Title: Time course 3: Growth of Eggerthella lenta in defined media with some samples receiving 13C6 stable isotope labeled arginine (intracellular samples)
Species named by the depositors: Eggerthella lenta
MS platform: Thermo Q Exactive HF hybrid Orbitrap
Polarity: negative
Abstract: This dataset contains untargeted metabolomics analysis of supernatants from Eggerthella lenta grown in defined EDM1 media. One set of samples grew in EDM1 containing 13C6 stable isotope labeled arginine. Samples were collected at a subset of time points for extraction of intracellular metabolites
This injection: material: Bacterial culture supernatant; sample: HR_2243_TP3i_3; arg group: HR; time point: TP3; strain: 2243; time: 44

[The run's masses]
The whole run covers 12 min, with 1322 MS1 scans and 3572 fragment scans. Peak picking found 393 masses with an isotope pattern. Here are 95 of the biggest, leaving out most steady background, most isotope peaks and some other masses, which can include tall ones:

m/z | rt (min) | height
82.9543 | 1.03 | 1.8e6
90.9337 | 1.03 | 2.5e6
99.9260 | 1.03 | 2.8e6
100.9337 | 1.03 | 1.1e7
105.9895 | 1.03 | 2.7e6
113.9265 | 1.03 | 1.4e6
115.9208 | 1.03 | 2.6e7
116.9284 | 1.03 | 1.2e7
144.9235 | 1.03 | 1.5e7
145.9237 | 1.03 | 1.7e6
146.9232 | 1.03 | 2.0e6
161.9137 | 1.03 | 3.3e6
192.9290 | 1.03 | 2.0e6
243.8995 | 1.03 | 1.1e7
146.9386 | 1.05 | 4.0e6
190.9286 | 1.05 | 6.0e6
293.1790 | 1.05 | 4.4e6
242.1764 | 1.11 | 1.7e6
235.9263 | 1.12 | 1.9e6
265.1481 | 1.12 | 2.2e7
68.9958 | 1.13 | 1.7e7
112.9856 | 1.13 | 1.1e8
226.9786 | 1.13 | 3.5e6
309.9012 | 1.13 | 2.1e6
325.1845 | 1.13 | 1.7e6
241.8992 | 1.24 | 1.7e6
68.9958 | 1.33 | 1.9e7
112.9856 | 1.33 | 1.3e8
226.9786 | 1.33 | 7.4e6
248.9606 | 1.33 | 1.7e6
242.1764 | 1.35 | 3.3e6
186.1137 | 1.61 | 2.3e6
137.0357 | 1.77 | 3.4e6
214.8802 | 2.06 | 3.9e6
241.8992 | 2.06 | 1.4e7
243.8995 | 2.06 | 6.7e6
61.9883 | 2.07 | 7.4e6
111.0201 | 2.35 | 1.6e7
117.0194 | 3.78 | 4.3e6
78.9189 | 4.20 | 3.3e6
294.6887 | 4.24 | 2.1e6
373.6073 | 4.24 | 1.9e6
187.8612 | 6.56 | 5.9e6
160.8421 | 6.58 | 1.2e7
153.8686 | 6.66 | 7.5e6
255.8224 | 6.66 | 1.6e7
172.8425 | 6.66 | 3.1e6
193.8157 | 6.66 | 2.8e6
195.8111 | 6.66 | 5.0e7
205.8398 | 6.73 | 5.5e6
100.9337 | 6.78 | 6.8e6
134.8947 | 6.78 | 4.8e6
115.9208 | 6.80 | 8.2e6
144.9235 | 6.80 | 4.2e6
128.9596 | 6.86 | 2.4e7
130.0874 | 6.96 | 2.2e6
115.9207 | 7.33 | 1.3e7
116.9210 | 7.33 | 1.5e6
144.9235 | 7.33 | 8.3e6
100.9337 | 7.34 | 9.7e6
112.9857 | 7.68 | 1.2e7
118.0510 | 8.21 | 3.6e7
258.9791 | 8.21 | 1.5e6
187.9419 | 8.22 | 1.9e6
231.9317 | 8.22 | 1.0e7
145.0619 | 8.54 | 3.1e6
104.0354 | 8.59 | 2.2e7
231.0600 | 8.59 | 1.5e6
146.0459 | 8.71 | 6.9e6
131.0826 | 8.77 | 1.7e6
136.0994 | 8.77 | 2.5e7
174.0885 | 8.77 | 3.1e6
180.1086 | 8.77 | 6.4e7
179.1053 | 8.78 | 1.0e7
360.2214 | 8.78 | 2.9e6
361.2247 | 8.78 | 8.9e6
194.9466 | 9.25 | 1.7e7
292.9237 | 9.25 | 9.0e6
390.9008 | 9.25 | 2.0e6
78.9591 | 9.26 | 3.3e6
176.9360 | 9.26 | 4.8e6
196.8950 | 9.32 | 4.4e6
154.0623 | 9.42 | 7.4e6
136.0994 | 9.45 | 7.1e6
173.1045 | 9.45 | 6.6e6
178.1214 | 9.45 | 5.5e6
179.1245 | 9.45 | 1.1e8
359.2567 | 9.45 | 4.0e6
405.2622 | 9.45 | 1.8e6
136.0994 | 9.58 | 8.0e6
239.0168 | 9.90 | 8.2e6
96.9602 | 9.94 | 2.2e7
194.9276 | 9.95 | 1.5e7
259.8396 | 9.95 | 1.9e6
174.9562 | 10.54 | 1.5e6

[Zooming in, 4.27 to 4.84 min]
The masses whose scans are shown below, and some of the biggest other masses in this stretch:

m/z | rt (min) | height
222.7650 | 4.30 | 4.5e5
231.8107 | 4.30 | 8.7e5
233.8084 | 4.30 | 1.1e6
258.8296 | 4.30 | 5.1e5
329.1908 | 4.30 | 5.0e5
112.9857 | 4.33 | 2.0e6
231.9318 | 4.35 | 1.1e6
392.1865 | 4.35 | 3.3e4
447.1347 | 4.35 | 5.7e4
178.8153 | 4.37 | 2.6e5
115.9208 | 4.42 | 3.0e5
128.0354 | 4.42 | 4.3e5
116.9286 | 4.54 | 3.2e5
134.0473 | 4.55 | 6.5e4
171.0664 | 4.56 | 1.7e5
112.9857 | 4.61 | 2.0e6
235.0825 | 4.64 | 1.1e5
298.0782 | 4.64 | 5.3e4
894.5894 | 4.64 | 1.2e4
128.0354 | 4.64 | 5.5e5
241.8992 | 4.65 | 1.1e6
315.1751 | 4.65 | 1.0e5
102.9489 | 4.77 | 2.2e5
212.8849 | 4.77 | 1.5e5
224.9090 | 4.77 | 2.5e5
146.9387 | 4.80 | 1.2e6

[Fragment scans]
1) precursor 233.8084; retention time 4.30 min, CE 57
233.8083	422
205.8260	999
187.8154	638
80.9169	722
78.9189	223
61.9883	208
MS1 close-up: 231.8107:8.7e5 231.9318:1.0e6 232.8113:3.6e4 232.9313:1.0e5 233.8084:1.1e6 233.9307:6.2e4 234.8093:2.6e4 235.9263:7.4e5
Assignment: Likely inorganic or metal-containing ion.

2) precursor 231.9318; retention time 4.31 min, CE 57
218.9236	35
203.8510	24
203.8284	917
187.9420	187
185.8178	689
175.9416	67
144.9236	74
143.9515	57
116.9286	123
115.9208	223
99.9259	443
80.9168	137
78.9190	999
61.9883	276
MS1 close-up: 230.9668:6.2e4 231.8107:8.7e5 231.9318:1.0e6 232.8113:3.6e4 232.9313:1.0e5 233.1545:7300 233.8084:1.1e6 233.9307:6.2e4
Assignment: Likely inorganic or metal-containing ion.

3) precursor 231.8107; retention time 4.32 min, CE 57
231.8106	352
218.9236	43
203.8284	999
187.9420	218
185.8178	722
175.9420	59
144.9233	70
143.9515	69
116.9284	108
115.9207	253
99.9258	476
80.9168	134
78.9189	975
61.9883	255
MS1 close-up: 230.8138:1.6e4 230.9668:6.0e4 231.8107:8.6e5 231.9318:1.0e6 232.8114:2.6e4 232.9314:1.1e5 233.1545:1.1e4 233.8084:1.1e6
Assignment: Likely inorganic or metal-containing ion. The spectrum may be mixed.

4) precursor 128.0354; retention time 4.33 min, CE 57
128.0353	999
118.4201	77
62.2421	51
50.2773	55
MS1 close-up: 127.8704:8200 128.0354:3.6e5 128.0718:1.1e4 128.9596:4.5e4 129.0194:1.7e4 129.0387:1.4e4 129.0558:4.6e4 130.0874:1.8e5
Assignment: Composition C5H6NO3-; not identified further. A better scan would help confirm this.

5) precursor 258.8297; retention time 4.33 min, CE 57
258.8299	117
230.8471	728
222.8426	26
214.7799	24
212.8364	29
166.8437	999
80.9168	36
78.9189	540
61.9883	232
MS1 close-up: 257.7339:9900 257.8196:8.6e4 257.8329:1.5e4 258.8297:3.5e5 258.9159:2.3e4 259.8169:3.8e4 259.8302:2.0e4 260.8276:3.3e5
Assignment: Likely inorganic or metal-containing ion.

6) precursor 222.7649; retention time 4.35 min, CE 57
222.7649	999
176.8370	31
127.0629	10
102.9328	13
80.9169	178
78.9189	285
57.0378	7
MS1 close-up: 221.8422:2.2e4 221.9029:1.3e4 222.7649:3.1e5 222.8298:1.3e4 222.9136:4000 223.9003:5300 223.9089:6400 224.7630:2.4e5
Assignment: Likely inorganic or metal-containing ion. A better scan would help confirm this.

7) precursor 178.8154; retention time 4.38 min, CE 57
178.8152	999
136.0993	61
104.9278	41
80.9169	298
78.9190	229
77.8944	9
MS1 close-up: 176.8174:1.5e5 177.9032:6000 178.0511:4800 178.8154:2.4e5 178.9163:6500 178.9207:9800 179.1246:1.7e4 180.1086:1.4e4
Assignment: Likely inorganic or metal-containing ion.

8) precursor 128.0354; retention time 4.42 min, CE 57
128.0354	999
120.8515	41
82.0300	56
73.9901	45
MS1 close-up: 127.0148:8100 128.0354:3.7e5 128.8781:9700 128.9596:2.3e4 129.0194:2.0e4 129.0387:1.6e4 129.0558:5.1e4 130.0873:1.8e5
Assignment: Composition C5H6NO3-; not identified further.

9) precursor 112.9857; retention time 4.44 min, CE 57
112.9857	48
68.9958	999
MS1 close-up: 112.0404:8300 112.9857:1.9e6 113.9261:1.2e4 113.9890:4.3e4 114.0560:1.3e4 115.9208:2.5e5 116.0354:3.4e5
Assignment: Tentatively Trifluoroacetic acid, O=C(O)C(F)(F)F (C2HF3O2, [M-H]-). Class: Carboxylic acids and derivatives. A better scan would help confirm this.
Fragment ions:
- 112.9857 C2F3O2- precursor
- 68.9958 CF3- loss of CO2
Chance of each structure for C2HF3O2 [M-H]-:
- Trifluoroacetic acid, O=C(O)C(F)(F)F: 63%
- 2,2-difluoro-2-hydroxyacetyl fluoride, O=C(F)C(O)(F)F: 4%
- difluoromethyl carbonofluoridate, O=C(F)OC(F)F: 3%
- other: 30%

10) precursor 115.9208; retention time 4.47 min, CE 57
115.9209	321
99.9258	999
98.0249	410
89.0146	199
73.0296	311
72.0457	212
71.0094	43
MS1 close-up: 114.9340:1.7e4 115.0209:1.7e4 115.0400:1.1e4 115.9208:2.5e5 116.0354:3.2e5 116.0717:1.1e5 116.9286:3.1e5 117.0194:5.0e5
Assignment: No annotation. The spectrum may be mixed.

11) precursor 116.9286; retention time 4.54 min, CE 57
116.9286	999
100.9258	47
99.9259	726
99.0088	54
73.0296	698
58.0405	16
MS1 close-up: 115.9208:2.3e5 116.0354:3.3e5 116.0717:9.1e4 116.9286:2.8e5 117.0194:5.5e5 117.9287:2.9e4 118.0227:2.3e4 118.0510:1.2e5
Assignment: Unassigned. The spectrum may be mixed.

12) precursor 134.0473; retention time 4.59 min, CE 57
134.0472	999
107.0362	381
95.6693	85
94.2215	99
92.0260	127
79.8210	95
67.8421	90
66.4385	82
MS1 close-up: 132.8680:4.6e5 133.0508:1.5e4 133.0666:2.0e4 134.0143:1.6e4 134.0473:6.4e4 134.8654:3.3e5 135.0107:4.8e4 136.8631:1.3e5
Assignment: Composition C5H4N5-; not identified further.
Fragment ions:
- 134.0472 C5H4N5- precursor
- 107.0362 C4H3N4- loss of HCN
- 92.0260 C4H2N3- loss of CH2N2

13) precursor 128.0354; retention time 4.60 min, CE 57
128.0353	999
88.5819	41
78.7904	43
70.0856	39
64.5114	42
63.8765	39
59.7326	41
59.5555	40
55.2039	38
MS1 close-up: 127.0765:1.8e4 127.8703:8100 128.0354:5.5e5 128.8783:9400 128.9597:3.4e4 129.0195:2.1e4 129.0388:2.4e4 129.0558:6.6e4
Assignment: Best ion formula, uncertain: C5H6NO3-. A better scan would help confirm this.

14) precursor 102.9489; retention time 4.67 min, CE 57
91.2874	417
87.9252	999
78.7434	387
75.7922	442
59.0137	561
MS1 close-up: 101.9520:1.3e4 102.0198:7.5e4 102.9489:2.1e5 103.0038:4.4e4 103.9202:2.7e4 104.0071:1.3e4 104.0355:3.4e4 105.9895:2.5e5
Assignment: Likely inorganic or metal-containing ion. A better scan would help confirm this.

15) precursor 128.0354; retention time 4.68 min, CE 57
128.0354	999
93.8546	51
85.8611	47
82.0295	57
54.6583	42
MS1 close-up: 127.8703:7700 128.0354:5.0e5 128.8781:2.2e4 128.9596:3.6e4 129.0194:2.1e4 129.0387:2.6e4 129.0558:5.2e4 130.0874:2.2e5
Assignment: Composition C5H6NO3-; not identified further. A better scan would help confirm this.

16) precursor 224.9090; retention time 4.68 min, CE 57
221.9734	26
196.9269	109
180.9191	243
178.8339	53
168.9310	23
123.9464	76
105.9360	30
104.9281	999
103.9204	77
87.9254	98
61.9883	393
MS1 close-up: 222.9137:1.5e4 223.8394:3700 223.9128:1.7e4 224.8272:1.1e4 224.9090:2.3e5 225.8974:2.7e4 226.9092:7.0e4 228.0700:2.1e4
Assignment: Likely inorganic or metal-containing ion.

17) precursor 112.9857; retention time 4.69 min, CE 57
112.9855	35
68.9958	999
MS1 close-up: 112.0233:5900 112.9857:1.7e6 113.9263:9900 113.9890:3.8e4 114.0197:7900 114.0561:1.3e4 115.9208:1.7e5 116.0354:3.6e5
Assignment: Likely Trifluoroacetic acid, O=C(O)C(F)(F)F (C2HF3O2, [M-H]-). A better scan would help confirm this.
Fragment ions:
- 112.9855 C2F3O2- precursor
- 68.9958 CF3- loss of CO2
Chance of each structure for C2HF3O2 [M-H]-:
- Trifluoroacetic acid, O=C(O)C(F)(F)F: 76%
- other: 24%

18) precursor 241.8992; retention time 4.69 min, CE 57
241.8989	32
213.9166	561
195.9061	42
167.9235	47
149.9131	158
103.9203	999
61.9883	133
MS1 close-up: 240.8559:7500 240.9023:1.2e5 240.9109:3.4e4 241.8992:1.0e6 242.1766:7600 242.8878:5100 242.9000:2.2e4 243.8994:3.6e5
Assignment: Likely inorganic or metal-containing ion.

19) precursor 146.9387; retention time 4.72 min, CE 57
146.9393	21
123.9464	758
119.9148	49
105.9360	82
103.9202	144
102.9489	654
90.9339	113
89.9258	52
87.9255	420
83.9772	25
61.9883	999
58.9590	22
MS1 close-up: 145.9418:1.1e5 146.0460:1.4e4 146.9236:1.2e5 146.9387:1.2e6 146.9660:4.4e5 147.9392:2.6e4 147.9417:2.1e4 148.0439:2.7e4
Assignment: Likely inorganic or metal-containing ion.

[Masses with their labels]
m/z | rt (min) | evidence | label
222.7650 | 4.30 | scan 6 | probably an inorganic or metal-containing ion
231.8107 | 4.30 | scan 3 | probably an inorganic or metal-containing ion
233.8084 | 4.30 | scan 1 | probably an inorganic or metal-containing ion
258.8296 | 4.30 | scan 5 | probably an inorganic or metal-containing ion
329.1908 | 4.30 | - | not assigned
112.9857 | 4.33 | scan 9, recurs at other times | tentatively Trifluoroacetic acid, C2HF3O2 [M-H]-, usually a lab contaminant (perhaps background, or a peak's tail)
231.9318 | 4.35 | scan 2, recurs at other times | probably an inorganic or metal-containing ion (perhaps background, or a peak's tail)
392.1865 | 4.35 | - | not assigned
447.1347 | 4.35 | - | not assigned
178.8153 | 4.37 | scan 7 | probably an inorganic or metal-containing ion
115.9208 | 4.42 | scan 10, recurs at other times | not assigned (perhaps background, or a peak's tail)
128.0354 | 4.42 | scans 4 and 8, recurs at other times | probably C5H6NO3- (perhaps background, or a peak's tail)
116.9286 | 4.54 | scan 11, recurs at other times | not assigned (perhaps background, or a peak's tail)
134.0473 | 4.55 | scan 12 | C5H4N5-
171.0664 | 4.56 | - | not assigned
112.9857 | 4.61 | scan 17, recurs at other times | likely Trifluoroacetic acid, C2HF3O2 [M-H]-, usually a lab contaminant (perhaps background, or a peak's tail)
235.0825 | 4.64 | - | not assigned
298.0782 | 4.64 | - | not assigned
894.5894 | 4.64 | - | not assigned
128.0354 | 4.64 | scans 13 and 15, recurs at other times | tentatively C5H6NO3- (perhaps background, or a peak's tail)
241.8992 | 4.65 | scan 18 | probably an inorganic or metal-containing ion
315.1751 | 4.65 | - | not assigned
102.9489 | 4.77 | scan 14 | probably an inorganic or metal-containing ion
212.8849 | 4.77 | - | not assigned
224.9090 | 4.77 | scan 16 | probably an inorganic or metal-containing ion
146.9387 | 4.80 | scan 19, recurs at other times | probably an inorganic or metal-containing ion (perhaps background, or a peak's tail)